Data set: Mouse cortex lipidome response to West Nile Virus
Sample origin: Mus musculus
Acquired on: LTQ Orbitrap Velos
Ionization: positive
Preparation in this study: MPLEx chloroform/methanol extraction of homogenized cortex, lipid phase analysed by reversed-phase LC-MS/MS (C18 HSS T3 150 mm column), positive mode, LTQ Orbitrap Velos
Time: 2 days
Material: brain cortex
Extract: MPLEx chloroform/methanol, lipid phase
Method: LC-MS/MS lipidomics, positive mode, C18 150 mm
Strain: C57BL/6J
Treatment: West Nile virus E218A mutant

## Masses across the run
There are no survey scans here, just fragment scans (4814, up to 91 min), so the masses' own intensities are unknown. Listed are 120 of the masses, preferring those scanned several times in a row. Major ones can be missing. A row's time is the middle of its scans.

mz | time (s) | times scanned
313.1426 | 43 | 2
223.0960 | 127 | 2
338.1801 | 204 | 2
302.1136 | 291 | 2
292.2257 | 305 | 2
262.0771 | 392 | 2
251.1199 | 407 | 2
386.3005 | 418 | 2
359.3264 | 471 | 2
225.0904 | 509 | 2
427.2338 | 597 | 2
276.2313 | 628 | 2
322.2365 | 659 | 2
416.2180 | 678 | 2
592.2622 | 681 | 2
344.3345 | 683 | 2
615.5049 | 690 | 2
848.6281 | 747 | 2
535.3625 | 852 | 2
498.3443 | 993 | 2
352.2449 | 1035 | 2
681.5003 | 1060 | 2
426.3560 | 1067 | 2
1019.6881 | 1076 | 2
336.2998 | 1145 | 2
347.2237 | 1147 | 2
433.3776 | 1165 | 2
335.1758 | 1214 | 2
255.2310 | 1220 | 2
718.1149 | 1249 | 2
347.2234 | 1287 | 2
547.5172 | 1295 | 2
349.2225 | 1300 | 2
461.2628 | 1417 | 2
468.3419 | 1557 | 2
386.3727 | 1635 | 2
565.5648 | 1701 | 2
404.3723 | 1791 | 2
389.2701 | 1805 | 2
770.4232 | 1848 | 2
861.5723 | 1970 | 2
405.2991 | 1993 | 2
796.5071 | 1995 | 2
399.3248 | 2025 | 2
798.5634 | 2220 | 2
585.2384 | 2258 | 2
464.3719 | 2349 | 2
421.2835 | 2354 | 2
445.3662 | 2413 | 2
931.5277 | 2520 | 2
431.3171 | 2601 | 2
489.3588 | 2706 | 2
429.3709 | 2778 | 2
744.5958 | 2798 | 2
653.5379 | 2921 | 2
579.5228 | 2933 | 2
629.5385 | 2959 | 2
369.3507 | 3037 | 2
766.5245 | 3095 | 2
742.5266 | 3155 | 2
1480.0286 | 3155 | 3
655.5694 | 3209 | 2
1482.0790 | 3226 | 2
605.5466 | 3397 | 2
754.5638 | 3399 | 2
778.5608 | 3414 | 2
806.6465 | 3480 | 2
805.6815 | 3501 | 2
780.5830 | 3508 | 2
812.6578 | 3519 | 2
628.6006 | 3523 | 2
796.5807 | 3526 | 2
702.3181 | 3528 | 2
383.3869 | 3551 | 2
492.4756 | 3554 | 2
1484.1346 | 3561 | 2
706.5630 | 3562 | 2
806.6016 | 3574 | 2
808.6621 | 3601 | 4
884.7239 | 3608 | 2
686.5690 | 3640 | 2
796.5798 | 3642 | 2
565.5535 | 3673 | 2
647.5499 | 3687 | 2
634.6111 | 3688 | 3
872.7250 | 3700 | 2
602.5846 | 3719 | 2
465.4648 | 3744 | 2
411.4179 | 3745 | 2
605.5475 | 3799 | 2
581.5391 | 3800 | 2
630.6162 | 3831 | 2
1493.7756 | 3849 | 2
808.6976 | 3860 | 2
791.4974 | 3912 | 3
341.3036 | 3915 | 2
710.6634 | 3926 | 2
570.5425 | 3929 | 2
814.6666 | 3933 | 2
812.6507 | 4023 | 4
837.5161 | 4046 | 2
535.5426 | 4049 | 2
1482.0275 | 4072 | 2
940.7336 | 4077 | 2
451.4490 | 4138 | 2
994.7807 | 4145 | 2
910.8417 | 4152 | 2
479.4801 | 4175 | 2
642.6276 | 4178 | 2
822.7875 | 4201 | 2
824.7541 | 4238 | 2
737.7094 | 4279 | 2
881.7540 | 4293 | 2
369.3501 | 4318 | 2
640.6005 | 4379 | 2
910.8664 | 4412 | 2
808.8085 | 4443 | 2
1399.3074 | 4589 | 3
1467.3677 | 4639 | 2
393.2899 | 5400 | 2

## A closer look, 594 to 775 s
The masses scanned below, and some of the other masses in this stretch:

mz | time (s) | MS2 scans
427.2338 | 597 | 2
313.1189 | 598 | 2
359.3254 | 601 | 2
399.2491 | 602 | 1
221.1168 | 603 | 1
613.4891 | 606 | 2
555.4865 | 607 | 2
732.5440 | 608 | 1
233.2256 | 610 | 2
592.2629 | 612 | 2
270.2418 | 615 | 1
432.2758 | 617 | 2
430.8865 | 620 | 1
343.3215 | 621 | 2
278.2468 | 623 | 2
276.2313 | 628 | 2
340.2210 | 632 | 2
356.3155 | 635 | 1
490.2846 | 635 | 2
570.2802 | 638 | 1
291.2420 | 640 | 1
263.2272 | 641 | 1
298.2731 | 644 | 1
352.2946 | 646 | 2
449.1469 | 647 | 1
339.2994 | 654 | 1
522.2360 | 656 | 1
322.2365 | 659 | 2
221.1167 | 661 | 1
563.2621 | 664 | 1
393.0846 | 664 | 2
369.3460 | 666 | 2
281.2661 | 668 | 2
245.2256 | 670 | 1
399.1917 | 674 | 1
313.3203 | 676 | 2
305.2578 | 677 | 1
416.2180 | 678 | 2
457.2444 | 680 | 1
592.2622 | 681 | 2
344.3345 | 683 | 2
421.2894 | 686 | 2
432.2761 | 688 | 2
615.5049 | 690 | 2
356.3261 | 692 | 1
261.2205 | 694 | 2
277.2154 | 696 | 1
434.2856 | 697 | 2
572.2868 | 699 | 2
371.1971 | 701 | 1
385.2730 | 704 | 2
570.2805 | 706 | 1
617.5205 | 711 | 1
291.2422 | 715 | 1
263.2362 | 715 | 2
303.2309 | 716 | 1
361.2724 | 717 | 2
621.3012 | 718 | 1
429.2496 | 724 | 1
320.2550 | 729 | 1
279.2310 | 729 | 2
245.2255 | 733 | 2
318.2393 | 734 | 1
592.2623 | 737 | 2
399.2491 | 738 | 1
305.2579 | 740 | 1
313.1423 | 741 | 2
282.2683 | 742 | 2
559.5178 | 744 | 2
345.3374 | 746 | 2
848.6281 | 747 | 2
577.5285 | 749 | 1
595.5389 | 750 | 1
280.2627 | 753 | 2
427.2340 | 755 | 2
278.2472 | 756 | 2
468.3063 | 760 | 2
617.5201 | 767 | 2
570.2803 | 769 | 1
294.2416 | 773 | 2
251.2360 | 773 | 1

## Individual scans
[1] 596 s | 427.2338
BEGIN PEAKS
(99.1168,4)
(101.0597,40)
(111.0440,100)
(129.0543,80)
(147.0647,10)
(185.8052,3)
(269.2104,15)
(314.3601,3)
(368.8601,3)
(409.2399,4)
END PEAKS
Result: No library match. Candidate ion formulas, none certain: C19H41O6P2+ 0.11. Fragments with one fitting formula: 101.0597 C5H9O2+.

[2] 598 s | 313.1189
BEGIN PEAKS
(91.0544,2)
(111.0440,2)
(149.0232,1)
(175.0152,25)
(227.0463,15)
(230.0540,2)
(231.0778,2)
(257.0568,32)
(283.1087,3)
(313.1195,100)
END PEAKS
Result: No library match. Candidate ion formulas, none certain: C15H22O5P+ 0.39. Neutral losses: C4H8 to 257.0568. Fragments with one fitting formula: 111.0440 C6H7O2+, 91.0544 C7H7+.

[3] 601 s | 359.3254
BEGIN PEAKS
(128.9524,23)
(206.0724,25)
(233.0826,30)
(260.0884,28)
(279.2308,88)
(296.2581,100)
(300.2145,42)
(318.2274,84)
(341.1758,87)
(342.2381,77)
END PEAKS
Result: Best ion formula, uncertain: C20H43N2O3+. Another ion of the same compound would help confirm this.

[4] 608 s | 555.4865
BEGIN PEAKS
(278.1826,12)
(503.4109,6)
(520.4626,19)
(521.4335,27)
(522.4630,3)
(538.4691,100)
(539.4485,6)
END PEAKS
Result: Best ion formula, uncertain: C36H63N2O2+. A better scan would help confirm this. Much of the strong signal is not assigned to this ion.

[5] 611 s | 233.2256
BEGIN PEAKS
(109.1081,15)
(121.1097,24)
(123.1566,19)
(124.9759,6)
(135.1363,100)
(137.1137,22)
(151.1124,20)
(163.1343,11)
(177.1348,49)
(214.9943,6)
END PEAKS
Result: Composition C17H29+; not identified further. A better scan would help confirm this. Much of the strong signal is not assigned to this ion.

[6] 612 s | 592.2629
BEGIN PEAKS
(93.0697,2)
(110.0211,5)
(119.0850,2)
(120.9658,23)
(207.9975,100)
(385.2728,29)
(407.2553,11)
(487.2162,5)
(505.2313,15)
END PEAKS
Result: Probably LPS 22:6, C28H44NO9P, as [M+Na]+.
Peak assignments:
  110.0211 C3H5NNaO2+
  207.9975 C3H8NNaO6P+
  505.2313 C25H39NaO7P+ (loss of C3H5NO2)

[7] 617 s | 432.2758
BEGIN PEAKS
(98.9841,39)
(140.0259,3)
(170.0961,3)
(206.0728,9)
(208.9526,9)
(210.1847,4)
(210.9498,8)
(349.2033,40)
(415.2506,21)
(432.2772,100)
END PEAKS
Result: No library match. No confident formula. Neutral losses: NH3 to 415.2506. Fragments with one fitting formula: 170.0961 C12H12N+.

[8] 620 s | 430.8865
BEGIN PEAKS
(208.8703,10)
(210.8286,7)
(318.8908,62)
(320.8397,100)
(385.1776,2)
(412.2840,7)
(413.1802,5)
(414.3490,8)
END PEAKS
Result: Likely inorganic or metal-containing ion.

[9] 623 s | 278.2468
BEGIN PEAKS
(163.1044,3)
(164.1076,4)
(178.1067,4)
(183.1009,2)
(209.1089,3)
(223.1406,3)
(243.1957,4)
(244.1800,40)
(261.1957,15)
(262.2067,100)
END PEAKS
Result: Composition C18H32NO+; not identified further. A better scan would help confirm this. Much of the strong signal is not assigned to this ion.

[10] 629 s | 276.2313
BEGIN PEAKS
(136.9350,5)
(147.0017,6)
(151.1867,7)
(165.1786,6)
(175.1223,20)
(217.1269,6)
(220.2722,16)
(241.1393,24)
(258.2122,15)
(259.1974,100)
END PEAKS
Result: Composition C18H30NO+; not identified further. A better scan would help confirm this. Much of the strong signal is not assigned to this ion.

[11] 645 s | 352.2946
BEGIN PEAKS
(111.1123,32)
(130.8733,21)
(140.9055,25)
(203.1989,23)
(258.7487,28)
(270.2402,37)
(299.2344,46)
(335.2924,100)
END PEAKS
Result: Best ion formula, uncertain: C20H38N3O2+.

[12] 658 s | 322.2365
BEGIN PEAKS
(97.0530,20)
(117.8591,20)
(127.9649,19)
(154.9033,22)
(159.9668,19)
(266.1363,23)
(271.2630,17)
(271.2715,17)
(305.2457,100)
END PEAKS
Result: Best ion formula, uncertain: C19H32NO3+.

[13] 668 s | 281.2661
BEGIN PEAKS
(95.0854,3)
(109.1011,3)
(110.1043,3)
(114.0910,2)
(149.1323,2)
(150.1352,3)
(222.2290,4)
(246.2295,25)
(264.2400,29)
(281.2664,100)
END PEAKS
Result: Composition C18H34NO+; not identified further. What was isolated is the M+1 isotope of that ion.

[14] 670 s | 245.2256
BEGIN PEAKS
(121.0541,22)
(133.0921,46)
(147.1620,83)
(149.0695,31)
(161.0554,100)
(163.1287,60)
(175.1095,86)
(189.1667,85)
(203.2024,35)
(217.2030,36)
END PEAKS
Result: Composition C18H29+; not identified further. A better scan would help confirm this. Much of the strong signal is not assigned to this ion.

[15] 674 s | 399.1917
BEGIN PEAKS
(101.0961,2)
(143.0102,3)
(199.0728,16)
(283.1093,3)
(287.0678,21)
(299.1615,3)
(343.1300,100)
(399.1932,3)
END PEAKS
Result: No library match. Candidate ion formulas, none certain: C20H32O6P+ 0.57. If right, neutral C20H31O6P, [M+H]+. Under C20H32O6P+: fragments: 343.1300 C16H24O6P+, 287.0678 C12H16O6P+, 199.0728 C6H16O5P+. Neutral losses: C4H8 to 343.1300.

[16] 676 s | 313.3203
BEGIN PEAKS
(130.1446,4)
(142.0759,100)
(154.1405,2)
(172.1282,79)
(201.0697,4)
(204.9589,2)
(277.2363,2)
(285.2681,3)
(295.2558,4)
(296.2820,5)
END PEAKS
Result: Composition C19H41N2O+; not identified further. A better scan would help confirm this. Much of the strong signal is not assigned to this ion.

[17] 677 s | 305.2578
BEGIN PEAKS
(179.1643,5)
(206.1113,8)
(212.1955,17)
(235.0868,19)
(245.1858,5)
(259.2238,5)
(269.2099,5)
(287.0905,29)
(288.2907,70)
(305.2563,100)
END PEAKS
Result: Composition C19H33N2O+; not identified further. A better scan would help confirm this.

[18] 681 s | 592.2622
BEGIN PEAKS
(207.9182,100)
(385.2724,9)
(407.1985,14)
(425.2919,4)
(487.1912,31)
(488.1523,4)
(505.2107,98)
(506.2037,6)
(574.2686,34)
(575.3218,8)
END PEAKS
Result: Composition C28H44NNaO9P+; not identified further. A better scan would help confirm this.

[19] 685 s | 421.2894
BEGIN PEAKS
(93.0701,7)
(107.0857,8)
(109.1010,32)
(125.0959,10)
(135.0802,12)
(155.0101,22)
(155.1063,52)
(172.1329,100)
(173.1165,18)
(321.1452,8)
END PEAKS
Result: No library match. Candidate ion formulas, none certain: C20H41N2O7+ 0.43. Fragments with one fitting formula: 109.1010 C8H13+, 107.0857 C8H11+, 93.0701 C7H9+.

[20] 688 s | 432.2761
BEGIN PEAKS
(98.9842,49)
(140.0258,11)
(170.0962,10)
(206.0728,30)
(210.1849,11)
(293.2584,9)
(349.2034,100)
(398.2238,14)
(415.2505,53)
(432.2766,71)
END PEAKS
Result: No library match. No confident formula. Neutral losses: NH3 to 415.2505. Fragments with one fitting formula: 170.0962 C12H12N+.

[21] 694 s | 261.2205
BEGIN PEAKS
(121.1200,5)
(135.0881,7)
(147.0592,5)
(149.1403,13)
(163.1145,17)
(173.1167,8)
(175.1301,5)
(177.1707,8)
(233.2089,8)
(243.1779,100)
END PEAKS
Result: Composition C18H29O+; not identified further. A better scan would help confirm this. Much of the strong signal is not assigned to this ion.

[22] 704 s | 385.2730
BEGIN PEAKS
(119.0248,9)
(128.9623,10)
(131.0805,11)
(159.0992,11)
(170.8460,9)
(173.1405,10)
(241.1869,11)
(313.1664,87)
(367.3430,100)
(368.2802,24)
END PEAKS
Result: Composition C25H37O3+; not identified further. A better scan would help confirm this. Much of the strong signal is not assigned to this ion.

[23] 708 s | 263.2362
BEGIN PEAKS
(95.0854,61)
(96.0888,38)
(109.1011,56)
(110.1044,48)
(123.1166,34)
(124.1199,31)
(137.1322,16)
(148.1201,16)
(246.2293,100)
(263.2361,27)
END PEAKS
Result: Composition C18H31O+; not identified further. Much of the strong signal is not assigned to this ion.

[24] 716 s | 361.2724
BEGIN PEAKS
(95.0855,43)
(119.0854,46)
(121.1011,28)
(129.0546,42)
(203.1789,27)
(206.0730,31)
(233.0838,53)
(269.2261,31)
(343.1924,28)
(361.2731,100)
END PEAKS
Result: Composition C23H37O3+; not identified further.
Peak assignments:
  95.0855 C7H11+
  119.0854 C9H11+
  121.1011 C9H13+
  129.0546 C6H9O3+
  203.1789 C15H23+ (loss of C8H14O3)
  269.2261 C20H29+ (loss of C3H8O3)
  361.2731 C23H37O3+ (precursor)

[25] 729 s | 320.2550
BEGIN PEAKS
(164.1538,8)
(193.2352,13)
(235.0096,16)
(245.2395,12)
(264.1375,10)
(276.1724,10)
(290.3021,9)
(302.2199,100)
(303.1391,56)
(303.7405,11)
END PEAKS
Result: Composition C18H35NNaO2+; not identified further. Another ion of the same compound would help confirm this.

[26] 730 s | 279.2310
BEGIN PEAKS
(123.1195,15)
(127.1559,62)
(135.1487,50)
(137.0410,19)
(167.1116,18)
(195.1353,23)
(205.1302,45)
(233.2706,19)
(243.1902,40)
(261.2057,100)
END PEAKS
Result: Composition C18H31O2+; not identified further. A better scan would help confirm this. Much of the strong signal is not assigned to this ion.

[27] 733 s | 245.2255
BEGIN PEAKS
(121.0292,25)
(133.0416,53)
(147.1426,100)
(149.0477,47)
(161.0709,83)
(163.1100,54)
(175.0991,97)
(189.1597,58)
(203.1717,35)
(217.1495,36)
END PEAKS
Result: Composition C18H29+; not identified further. A better scan would help confirm this. Much of the strong signal is not assigned to this ion.

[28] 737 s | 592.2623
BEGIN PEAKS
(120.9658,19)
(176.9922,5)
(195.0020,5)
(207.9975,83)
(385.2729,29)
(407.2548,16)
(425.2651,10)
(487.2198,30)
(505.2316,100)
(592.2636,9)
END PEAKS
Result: Probably LPS 22:6, C28H44NO9P, as [M+Na]+.
Peak assignments:
  176.9922 C3H7NaO5P+
  195.0020 C3H9NaO6P+
  207.9975 C3H8NNaO6P+
  505.2316 C25H39NaO7P+ (loss of C3H5NO2)
  592.2636 C28H44NNaO9P+ (precursor)

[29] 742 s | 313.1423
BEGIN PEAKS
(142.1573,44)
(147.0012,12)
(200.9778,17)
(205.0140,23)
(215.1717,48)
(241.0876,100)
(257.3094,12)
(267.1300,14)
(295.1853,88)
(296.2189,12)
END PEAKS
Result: Best ion formula, uncertain: C19H21O4+. A better scan would help confirm this.

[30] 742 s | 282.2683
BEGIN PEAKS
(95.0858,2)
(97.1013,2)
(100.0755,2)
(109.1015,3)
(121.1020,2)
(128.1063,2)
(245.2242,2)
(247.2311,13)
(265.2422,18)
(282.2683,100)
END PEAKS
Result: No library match. No confident formula. Neutral losses: NH3 to 265.2422, H2O + NH3 to 247.2311.

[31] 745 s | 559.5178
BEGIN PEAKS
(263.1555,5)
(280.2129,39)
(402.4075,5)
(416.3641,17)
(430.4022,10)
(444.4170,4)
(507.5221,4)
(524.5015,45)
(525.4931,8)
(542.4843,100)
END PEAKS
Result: Best ion formula, uncertain: C36H67N2O2+. A better scan would help confirm this.

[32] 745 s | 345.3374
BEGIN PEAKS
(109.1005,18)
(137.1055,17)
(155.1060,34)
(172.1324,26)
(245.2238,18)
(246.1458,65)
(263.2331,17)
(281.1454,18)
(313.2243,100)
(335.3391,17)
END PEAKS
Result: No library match. No confident formula. Fragments with one fitting formula: 109.1005 C8H13+.

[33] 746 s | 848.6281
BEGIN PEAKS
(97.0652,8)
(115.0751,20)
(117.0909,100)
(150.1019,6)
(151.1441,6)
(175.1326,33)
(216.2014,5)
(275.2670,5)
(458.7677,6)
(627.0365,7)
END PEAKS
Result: Likely CC(O)COC(C)COC(C)COC(C)COC(C)COC(C)COC(C)COC(C)COC(C)COC(C)COC(C)COC(C)COC(C)COC(C)CO (C42H86O15, [M+NH4]+).
Peak assignments:
  97.0652 C6H9O+
  115.0751 C6H11O2+
  117.0909 C6H13O2+
  175.1326 C9H19O3+
Ranked candidates for C42H86O15 [M+NH4]+:
  CC(O)COC(C)COC(C)COC(C)COC(C)COC(C)COC(C)COC(C)COC(C)COC(C)COC(C)COC(C)COC(C)COC(C)CO, p=0.74
  not listed, p=0.26

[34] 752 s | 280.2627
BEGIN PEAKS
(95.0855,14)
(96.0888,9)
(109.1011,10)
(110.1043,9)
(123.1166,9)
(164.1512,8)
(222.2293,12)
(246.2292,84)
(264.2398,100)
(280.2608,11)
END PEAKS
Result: Composition C18H34NO+; not identified further. A better scan would help confirm this. Much of the strong signal is not assigned to this ion.

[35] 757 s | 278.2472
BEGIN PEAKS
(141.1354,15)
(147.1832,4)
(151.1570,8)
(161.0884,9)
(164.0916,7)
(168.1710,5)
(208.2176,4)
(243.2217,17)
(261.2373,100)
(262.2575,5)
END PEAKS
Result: Composition C18H32NO+; not identified further. A better scan would help confirm this. Much of the strong signal is not assigned to this ion.

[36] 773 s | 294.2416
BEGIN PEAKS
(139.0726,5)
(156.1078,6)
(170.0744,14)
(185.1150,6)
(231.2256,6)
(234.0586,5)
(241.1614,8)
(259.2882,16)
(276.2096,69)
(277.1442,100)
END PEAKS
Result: Best ion formula, uncertain: C18H32NO2+. A better scan would help confirm this. Much of the strong signal is not assigned to this ion.

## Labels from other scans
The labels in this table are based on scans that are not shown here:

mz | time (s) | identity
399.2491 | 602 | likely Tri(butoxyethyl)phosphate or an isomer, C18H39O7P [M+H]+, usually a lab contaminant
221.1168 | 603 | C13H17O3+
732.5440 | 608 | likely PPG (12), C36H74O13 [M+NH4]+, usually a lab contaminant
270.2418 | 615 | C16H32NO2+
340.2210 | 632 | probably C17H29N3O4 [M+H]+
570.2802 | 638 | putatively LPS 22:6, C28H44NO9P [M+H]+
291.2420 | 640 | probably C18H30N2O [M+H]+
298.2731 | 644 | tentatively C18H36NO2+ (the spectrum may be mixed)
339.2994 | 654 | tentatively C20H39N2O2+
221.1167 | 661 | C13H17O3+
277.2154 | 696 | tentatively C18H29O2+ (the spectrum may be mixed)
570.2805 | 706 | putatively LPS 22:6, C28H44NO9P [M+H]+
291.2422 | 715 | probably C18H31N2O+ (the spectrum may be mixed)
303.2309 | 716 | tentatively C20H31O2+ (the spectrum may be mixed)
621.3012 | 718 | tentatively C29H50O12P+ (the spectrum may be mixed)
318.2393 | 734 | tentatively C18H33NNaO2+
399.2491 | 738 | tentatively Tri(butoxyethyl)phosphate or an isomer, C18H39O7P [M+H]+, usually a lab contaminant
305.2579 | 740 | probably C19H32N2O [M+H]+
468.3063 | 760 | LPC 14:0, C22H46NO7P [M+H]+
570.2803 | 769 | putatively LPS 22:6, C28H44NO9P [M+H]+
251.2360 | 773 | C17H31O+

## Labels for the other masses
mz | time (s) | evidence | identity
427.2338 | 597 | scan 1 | no label
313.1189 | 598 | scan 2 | no label
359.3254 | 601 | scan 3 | tentatively C20H43N2O3+
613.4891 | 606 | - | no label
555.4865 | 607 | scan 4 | tentatively C36H63N2O2+ (the spectrum may be mixed)
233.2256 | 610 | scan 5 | probably C17H29+ (the spectrum may be mixed)
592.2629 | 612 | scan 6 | likely LPS 22:6, C28H44NO9P [M+Na]+
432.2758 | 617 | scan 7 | no label
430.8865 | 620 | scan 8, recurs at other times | probably an inorganic or metal-containing ion (perhaps background, or a peak's tail)
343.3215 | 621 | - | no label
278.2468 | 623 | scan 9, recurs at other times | probably C18H32NO+ (the spectrum may be mixed) (perhaps background, or a peak's tail)
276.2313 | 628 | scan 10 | probably C18H30NO+ (the spectrum may be mixed)
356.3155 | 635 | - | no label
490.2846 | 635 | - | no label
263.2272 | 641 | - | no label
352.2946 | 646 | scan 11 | tentatively C20H38N3O2+
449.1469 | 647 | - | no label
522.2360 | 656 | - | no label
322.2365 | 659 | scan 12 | tentatively C19H32NO3+
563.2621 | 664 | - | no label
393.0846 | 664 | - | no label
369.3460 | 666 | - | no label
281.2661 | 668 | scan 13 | perhaps an isotope peak of C18H34NO+
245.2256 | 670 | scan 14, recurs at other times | probably C18H29+ (the spectrum may be mixed) (perhaps background, or a peak's tail)
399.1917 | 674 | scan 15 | no label
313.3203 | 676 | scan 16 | probably C19H41N2O+ (the spectrum may be mixed)
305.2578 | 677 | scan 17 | probably C19H33N2O+
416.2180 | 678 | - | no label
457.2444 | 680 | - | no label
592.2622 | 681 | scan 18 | probably C28H44NNaO9P+
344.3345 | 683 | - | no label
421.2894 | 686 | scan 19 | no label
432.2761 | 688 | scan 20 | no label
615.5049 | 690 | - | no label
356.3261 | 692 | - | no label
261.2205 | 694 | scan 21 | probably C18H29O+ (the spectrum may be mixed)
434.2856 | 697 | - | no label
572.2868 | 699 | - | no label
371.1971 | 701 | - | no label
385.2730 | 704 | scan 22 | probably C25H37O3+ (the spectrum may be mixed)
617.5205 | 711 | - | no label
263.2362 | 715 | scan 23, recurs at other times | probably C18H31O+ (the spectrum may be mixed) (perhaps background, or a peak's tail)
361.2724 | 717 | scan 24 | C23H37O3+
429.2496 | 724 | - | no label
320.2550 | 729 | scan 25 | probably C18H35NNaO2+
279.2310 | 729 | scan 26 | probably C18H31O2+ (the spectrum may be mixed)
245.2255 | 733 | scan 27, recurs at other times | probably C18H29+ (the spectrum may be mixed) (perhaps background, or a peak's tail)
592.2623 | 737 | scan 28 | likely LPS 22:6, C28H44NO9P [M+Na]+
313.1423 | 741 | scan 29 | tentatively C19H21O4+
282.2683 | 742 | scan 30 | no label
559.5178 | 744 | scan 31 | tentatively C36H67N2O2+
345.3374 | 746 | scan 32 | no label
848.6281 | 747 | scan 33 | likely CC(O)COC(C)COC(C)COC(C)COC(C)COC(C)COC(C)COC(C)COC(C)COC(C)COC(C)COC(C)COC(C)COC(C)CO, C42H86O15 [M+NH4]+, usually a lab contaminant
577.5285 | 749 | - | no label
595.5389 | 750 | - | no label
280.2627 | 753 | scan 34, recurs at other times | probably C18H34NO+ (the spectrum may be mixed) (perhaps background, or a peak's tail)
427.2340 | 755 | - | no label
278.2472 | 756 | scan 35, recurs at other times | probably C18H32NO+ (the spectrum may be mixed) (perhaps background, or a peak's tail)
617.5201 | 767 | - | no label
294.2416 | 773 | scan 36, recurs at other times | tentatively C18H32NO2+ (the spectrum may be mixed) (perhaps background, or a peak's tail)